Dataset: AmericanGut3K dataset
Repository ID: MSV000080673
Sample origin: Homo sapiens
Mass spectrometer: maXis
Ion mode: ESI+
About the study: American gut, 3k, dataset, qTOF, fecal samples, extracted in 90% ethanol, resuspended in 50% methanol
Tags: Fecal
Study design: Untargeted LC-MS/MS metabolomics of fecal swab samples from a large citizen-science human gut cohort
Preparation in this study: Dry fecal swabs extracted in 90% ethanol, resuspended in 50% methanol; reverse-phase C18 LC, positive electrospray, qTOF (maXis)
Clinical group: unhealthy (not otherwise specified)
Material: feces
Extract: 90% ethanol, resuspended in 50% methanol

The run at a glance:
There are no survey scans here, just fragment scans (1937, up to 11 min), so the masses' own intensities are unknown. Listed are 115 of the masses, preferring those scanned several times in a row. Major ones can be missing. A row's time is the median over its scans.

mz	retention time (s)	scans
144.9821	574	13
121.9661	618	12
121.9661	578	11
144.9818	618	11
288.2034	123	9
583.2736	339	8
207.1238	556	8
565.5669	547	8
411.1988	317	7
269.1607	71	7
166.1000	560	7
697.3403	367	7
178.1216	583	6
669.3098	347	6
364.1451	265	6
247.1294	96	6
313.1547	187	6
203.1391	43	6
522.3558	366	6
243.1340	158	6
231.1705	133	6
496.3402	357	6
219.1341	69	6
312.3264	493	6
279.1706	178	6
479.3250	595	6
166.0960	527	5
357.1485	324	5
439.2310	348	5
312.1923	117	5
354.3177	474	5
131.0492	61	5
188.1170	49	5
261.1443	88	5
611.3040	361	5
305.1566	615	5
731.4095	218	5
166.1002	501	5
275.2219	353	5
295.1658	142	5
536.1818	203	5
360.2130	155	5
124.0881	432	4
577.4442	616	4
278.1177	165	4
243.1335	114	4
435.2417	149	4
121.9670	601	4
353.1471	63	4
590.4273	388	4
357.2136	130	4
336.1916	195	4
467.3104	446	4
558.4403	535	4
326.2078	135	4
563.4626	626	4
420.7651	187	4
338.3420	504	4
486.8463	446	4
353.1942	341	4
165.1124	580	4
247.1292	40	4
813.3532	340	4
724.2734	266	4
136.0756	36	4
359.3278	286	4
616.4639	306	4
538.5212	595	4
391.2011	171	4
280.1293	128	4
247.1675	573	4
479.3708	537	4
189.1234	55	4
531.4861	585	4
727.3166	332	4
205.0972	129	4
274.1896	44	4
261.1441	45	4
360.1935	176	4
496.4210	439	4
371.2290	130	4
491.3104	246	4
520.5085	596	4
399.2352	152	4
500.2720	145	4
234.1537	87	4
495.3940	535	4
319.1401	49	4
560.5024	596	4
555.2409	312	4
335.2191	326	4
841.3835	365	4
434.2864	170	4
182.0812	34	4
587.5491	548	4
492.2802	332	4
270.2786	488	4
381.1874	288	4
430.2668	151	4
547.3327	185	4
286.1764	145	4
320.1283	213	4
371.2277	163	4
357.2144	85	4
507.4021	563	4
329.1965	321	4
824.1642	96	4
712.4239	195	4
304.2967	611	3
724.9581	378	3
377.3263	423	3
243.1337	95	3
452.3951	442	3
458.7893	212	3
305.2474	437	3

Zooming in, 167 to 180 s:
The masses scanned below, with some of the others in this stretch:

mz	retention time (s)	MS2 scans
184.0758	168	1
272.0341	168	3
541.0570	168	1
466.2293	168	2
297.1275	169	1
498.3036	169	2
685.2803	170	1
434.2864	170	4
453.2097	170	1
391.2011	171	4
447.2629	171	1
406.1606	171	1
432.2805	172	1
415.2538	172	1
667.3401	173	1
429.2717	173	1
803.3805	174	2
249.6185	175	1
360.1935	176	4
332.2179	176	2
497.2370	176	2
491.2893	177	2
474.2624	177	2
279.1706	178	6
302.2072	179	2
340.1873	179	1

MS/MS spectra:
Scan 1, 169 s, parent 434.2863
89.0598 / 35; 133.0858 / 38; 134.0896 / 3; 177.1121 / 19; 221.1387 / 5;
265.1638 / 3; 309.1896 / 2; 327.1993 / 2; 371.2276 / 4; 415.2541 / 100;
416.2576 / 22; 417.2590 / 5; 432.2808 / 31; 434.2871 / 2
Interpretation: [M+NH4]+ of C18H38O10; best candidate, uncertain: Nonaethylene glycol, OCCOCCOCCOCCOCCOCCOCCOCCOCCO. The selected precursor is its M+2 isotope peak. (p = 0.60)

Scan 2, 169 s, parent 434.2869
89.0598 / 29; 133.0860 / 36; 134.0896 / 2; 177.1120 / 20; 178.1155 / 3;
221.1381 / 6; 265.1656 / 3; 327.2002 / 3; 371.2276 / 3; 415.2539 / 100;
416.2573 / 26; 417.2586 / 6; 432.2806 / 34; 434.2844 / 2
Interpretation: [M+NH4]+ of C18H38O10; best candidate, uncertain: Nonaethylene glycol, OCCOCCOCCOCCOCCOCCOCCOCCOCCO. The selected precursor is its M+2 isotope peak. (p = 0.59)

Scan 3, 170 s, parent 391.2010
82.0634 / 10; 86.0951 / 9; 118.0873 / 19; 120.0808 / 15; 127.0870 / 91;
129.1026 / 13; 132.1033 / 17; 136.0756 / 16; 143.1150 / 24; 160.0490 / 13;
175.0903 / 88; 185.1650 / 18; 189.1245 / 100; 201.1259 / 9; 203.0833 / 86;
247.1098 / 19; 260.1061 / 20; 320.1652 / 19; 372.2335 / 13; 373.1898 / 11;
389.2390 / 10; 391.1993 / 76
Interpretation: Ion C16H31N4O5S+, likely [M+H]+ of C16H30N4O5S; structure open. (p = 0.93).
Peak assignments:
- m/z 391.1993 C16H31N4O5S+ precursor
- m/z 373.1898 C16H29N4O4S+ (loss of H2O)
- m/z 320.1652 C13H26N3O4S+ (loss of C3H5NO)
- m/z 260.1061 C10H18N3O3S+
- m/z 247.1098 C10H19N2O3S+
- m/z 189.1245 C8H17N2O3+
- m/z 185.1650 C10H21N2O+
- m/z 175.0903 C7H15N2OS+
- m/z 136.0756 C8H10NO+
- m/z 129.1026 C6H13N2O+
- m/z 127.0870 C6H11N2O+
- m/z 120.0808 C8H10N+
- m/z 118.0873 C5H12NO2+

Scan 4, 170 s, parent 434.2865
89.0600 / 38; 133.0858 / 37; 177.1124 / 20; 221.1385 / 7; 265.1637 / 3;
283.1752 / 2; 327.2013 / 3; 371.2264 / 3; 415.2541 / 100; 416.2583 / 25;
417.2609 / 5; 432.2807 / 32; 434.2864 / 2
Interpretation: [M+NH4]+ of C18H38O10; best candidate, uncertain: Nonaethylene glycol, OCCOCCOCCOCCOCCOCCOCCOCCOCCO. The selected precursor is its M+2 isotope peak. (p = 0.60)

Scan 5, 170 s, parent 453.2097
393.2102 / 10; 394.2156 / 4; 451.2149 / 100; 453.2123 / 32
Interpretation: Ion formula probably C24H31F2O6+. A better scan would help confirm this. Some main peaks are unassigned, so the spectrum may be mixed.

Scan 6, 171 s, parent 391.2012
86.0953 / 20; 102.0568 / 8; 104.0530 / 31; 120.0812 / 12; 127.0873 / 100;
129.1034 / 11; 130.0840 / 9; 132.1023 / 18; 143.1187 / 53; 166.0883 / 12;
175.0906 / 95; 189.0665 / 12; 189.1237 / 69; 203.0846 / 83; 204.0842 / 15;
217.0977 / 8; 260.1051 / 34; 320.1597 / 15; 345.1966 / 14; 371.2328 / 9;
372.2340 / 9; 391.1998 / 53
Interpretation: Ion C16H31N4O5S+, likely [M+H]+ of C16H30N4O5S; structure open. (p = 0.94).
Peak assignments:
- m/z 391.1998 C16H31N4O5S+ precursor
- m/z 345.1966 C15H29N4O3S+ (loss of CH2O2)
- m/z 260.1051 C10H18N3O3S+
- m/z 204.0842 C12H14NS+
- m/z 189.1237 C8H17N2O3+
- m/z 189.0665 C10H9N2O2+
- m/z 175.0906 C7H15N2OS+
- m/z 143.1187 C7H15N2O+
- m/z 132.1023 C6H14NO2+
- m/z 127.0873 C6H11N2O+
- m/z 120.0812 C8H10N+
- m/z 104.0530 C4H10NS+

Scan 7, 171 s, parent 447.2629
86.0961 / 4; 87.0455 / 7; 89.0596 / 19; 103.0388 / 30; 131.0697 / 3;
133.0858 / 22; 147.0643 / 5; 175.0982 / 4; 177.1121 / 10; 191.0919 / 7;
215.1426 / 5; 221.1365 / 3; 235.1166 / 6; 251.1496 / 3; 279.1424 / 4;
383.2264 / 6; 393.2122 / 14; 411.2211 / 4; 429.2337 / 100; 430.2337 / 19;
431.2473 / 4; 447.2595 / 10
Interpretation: Fragments with one fitting formula: 103.0388 C4H7O3+, 89.0596 C4H9O2+. Possible markers: 89.0596 (polyethylene glycol unit). No formula scored well. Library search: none.

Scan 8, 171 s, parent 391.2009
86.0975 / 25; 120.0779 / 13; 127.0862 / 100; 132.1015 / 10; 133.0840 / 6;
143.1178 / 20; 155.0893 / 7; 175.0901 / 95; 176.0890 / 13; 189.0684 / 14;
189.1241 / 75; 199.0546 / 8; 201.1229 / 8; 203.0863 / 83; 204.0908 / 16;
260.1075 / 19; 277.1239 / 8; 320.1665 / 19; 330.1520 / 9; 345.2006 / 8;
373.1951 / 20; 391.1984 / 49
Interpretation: Ion C16H31N4O5S+, likely [M+H]+ of C16H30N4O5S; structure open. (p = 0.92).
Peak assignments:
- m/z 391.1984 C16H31N4O5S+ precursor
- m/z 260.1075 C10H18N3O3S+
- m/z 201.1229 C9H17N2O3+
- m/z 189.1241 C8H17N2O3+
- m/z 189.0684 C7H13N2O2S+
- m/z 175.0901 C7H15N2OS+
- m/z 155.0893 C9H15S+
- m/z 143.1178 C7H15N2O+
- m/z 132.1015 C6H14NO2+
- m/z 127.0862 C6H11N2O+
- m/z 86.0975 C5H12N+

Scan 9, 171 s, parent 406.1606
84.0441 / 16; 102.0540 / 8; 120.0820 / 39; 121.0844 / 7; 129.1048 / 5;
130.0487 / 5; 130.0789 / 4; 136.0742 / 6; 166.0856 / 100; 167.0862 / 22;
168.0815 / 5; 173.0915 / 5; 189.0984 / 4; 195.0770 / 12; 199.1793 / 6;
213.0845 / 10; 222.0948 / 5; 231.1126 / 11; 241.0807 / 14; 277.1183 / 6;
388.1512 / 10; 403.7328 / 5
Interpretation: Composition C19H24N3O7+; not identified further. (p = 1.00).
Peak assignments:
- m/z 388.1512 C19H22N3O6+ (loss of H2O)
- m/z 277.1183 C14H17N2O4+
- m/z 241.0807 C10H13N2O5+
- m/z 231.1126 C13H15N2O2+
- m/z 195.0770 C9H11N2O3+
- m/z 173.0915 C7H13N2O3+
- m/z 168.0815 C12H10N+
- m/z 166.0856 C9H12NO2+
- m/z 102.0540 C4H8NO2+
- m/z 84.0441 C4H6NO+

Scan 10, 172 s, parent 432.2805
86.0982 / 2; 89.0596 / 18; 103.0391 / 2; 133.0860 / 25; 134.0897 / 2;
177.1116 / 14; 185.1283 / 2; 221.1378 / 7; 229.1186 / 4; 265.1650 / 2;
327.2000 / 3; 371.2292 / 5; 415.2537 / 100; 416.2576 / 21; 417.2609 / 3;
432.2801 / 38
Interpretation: Likely Nonaethylene glycol, OCCOCCOCCOCCOCCOCCOCCOCCOCCO (C18H38O10, [M+NH4]+). (p = 0.86). Likely class: Organooxygen compounds.
Structure candidates for C18H38O10 [M+NH4]+, most likely first:
- Nonaethylene glycol, OCCOCCOCCOCCOCCOCCOCCOCCOCCO (0.86)
- other (0.14)
Peak assignments:
- m/z 432.2801 C18H42NO10+ precursor
- m/z 415.2537 C18H39O10+ (loss of NH3)
- m/z 371.2292 C16H35O9+ (loss of C2H7NO)
- m/z 221.1378 C10H21O5+
- m/z 177.1116 C8H17O4+
- m/z 133.0860 C6H13O3+
- m/z 89.0596 C4H9O2+

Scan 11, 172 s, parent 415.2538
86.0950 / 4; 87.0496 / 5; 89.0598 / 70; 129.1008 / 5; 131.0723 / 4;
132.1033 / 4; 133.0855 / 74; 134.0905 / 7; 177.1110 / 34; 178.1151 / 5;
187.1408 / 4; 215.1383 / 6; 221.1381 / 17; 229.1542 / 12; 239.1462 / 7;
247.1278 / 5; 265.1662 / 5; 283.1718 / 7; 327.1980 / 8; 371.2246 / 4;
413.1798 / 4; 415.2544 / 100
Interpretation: Appears at about the same time as scan 10, and the two masses fit one molecule, C18H38O10, as [M+NH4]+ there and [M+H]+ here. That would make the ion C18H39O10+.
Peak assignments:
- m/z 415.2544 C18H39O10+ precursor
- m/z 265.1662 C12H25O6+
- m/z 221.1381 C10H21O5+
- m/z 133.0855 C6H13O3+
- m/z 89.0598 C4H9O2+

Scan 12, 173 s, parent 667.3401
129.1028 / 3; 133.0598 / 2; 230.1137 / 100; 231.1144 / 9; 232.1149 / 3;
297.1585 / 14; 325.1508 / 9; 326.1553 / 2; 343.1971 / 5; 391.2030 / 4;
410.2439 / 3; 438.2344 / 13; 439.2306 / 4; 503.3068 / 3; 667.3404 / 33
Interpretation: Ion formula probably C29H47N8O10+. (p = 0.54)

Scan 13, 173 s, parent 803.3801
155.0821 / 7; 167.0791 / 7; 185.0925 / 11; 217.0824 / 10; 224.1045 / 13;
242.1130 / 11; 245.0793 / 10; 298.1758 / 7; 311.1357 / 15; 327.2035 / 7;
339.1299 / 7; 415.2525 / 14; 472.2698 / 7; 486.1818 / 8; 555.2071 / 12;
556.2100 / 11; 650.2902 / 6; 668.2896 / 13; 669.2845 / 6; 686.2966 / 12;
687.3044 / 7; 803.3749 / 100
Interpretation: Ion formula probably C32H60N8NaO10S2+. This ion alone may not settle the call. (p = 0.69).
Peak assignments:
- m/z 803.3749 C32H60N8NaO10S2+ precursor
- m/z 155.0821 C7H11N2O2+

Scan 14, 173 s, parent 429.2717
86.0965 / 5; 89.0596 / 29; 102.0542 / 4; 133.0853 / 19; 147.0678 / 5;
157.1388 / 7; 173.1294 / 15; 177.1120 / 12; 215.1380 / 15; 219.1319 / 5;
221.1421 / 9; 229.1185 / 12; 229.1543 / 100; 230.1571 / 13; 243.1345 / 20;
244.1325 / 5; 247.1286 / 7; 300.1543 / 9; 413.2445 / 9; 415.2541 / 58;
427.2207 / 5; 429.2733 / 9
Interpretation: Fragments with one fitting formula: 89.0596 C4H9O2+, 86.0965 C5H12N+. Possible markers: 89.0596 (polyethylene glycol unit). No formula scored well. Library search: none.

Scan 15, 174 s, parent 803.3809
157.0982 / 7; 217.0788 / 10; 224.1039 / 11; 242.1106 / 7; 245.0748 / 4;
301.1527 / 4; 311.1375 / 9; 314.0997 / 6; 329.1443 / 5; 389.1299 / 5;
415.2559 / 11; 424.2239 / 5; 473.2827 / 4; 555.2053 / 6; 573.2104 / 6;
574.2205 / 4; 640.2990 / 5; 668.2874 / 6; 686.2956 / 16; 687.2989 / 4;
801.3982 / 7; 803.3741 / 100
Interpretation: Ion formula probably C32H60N8NaO10S2+. This ion alone may not settle the call. (p = 0.73).
Peak assignments:
- m/z 803.3741 C32H60N8NaO10S2+ precursor
- m/z 686.2956 C27H49N7NaO8S2+

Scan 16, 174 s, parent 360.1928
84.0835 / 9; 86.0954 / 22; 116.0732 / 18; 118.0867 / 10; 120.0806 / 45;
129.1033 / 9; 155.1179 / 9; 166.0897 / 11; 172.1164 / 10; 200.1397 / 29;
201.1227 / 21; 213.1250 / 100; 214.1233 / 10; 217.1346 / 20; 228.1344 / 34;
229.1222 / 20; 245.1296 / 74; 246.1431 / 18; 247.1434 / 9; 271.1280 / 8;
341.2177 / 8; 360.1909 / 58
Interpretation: [M+H]+ of C19H25N3O4; probably Phe-Pro-Pro, NC(Cc1ccccc1)C(=O)N1CCCC1C(=O)N1CCCC1C(=O)O or a near isomer. (p = 0.72). Likely class: Polypeptides.
Peak assignments:
- m/z 360.1909 C19H26N3O4+ precursor
- m/z 247.1434 C14H19N2O2+
- m/z 245.1296 C14H17N2O2+
- m/z 229.1222 C15H17O2+
- m/z 228.1344 C10H18N3O3+
- m/z 217.1346 C13H17N2O+
- m/z 214.1233 C14H16NO+
- m/z 213.1250 C10H17N2O3+
- m/z 201.1227 C9H17N2O3+
- m/z 200.1397 C9H18N3O2+
- m/z 155.1179 C8H15N2O+
- m/z 129.1033 C6H13N2O+
- m/z 120.0806 C8H10N+
- m/z 118.0867 C5H12NO2+

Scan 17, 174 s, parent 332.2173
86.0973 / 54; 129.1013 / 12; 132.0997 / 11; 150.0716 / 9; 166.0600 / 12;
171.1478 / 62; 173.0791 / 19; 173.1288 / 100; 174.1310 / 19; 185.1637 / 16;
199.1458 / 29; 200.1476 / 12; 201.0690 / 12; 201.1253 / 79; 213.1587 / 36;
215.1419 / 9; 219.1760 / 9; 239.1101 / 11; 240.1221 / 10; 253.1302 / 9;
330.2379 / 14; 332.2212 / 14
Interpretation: Ion C15H30N3O5+, likely [M+H]+ of C15H29N3O5; structure open. (p = 0.92). Likely class: Carboxylic acids and derivatives. A better scan would help confirm this.
Structure candidates for C15H29N3O5 [M+H]+, most likely first:
- Ser-Leu-Leu, CC(C)CC(NC(=O)C(CC(C)C)NC(=O)C(N)CO)C(=O)O (0.21)
- Ser-Leu-Ile, CCC(C)C(NC(=O)C(CC(C)C)NC(=O)C(N)CO)C(=O)O (0.09)
- Ser-Ile-Leu, CCC(C)C(NC(=O)C(N)CO)C(=O)NC(CC(C)C)C(=O)O (0.06)
- Ser-Ile-Ile, CCC(C)C(NC(=O)C(NC(=O)C(N)CO)C(C)CC)C(=O)O (0.04)
- other (0.60)
Peak assignments:
- m/z 332.2212 C15H30N3O5+ precursor
- m/z 240.1221 C12H18NO4+
- m/z 213.1587 C11H21N2O2+
- m/z 201.1253 C12H15N3+•
- m/z 173.1288 C8H17N2O2+
- m/z 86.0973 C5H12N+

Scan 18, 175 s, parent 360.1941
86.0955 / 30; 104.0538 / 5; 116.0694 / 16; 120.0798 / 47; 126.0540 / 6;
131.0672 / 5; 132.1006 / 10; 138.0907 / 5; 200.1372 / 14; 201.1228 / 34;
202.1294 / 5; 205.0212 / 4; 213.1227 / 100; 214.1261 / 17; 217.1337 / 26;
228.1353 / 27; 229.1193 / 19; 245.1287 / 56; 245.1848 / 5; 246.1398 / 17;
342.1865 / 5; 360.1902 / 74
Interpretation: [M+H]+ of C19H25N3O4; probably Phe-Pro-Pro, NC(Cc1ccccc1)C(=O)N1CCCC1C(=O)N1CCCC1C(=O)O or a near isomer. (p = 0.73).
Peak assignments:
- m/z 360.1902 C19H26N3O4+ precursor
- m/z 245.1287 C14H17N2O2+
- m/z 229.1193 C10H17N2O4+
- m/z 228.1353 C10H18N3O3+
- m/z 217.1337 C13H17N2O+
- m/z 213.1227 C10H17N2O3+
- m/z 201.1228 C9H17N2O3+
- m/z 138.0907 C8H12NO+
- m/z 86.0955 C5H12N+

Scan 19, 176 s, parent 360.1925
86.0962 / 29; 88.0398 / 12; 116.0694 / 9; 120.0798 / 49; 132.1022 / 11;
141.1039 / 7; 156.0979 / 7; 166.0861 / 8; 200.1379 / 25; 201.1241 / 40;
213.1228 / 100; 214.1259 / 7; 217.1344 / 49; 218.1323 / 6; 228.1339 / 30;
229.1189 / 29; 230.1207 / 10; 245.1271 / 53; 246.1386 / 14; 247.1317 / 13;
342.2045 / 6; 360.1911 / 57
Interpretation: [M+H]+ of C19H25N3O4; probably Phe-Pro-Pro, NC(Cc1ccccc1)C(=O)N1CCCC1C(=O)N1CCCC1C(=O)O or a near isomer. (p = 0.73). Likely class: Polypeptides.
Peak assignments:
- m/z 360.1911 C19H26N3O4+ precursor
- m/z 229.1189 C10H17N2O4+
- m/z 228.1339 C10H18N3O3+
- m/z 217.1344 C13H17N2O+
- m/z 213.1228 C10H17N2O3+
- m/z 201.1241 C9H17N2O3+
- m/z 166.0861 C9H12NO2+
- m/z 132.1022 C6H14NO2+
- m/z 88.0398 C3H6NO2+
- m/z 86.0962 C5H12N+

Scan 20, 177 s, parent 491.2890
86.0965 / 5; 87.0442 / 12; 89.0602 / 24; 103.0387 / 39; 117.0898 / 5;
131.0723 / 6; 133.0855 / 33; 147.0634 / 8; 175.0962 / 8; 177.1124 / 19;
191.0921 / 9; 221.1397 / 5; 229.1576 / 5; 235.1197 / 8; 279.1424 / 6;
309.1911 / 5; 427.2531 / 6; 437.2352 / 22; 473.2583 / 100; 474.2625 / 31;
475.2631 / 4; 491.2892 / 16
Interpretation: Ion formula probably C28H44O5P+. This spectrum alone may not be enough to confirm it.

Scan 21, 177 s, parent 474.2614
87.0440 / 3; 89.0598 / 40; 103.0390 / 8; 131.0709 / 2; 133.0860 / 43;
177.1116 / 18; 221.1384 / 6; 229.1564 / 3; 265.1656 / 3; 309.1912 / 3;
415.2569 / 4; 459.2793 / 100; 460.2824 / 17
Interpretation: Fragments with one fitting formula: 103.0390 C4H7O3+, 89.0598 C4H9O2+. Possible markers: 89.0598 (polyethylene glycol unit). No formula scored well. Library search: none.

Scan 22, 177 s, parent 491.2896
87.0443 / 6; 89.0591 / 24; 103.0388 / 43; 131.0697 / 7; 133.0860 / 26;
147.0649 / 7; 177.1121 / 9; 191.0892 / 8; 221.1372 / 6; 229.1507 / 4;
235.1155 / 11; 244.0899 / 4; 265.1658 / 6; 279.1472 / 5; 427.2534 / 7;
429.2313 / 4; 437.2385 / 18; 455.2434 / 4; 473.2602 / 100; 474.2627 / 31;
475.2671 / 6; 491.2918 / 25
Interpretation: Ion formula probably C28H44O5P+. This spectrum alone may not be enough to confirm it.

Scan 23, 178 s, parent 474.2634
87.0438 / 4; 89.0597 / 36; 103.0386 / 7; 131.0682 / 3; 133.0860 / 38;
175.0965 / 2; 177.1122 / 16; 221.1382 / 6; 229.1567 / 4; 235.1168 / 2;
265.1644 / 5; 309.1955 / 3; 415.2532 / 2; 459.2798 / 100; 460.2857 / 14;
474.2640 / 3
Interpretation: Fragments with one fitting formula: 103.0386 C4H7O3+, 89.0597 C4H9O2+. Possible markers: 89.0597 (polyethylene glycol unit). No formula scored well. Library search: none.

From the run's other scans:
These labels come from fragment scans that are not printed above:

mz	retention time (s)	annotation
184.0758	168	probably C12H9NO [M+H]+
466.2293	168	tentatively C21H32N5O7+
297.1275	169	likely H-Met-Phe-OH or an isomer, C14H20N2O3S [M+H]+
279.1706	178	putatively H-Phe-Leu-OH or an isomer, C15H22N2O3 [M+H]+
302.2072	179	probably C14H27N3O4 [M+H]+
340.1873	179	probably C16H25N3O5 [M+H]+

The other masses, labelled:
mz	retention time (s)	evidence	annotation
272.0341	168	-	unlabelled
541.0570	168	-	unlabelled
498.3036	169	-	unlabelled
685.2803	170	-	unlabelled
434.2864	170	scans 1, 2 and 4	perhaps an isotope peak of C18H42NO10+
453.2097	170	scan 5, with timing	tentatively C24H31F2O6+ (the spectrum may be mixed), though it may just be [M+K]+ of the molecule that gives 432.2805 (likely Nonaethylene glycol), usually a lab contaminant
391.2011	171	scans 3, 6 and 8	probably C16H30N4O5S [M+H]+
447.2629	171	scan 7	unlabelled
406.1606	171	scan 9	C19H24N3O7+
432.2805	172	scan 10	likely Nonaethylene glycol, C18H38O10 [M+NH4]+, usually a lab contaminant
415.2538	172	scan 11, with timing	probably [M+H]+ of the molecule that gives 432.2805 (likely Nonaethylene glycol), usually a lab contaminant
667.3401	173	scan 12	tentatively C29H47N8O10+
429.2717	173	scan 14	unlabelled
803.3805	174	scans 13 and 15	tentatively C32H60N8NaO10S2+
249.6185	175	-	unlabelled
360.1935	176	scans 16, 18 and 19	likely Phe-Pro-Pro or an isomer, C19H25N3O4 [M+H]+
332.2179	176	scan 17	probably C15H29N3O5 [M+H]+
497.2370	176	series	probably an ethoxylated polymer, one of a series 44.026 Da apart in neutral mass
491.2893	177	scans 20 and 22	tentatively C28H44O5P+
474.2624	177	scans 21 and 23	unlabelled

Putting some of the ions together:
- At 172 s, 2 masses probably come from one molecule, likely Nonaethylene glycol (C18H38O10), usually a lab contaminant: 432.2805 [M+NH4]+ and 415.2538 [M+H]+.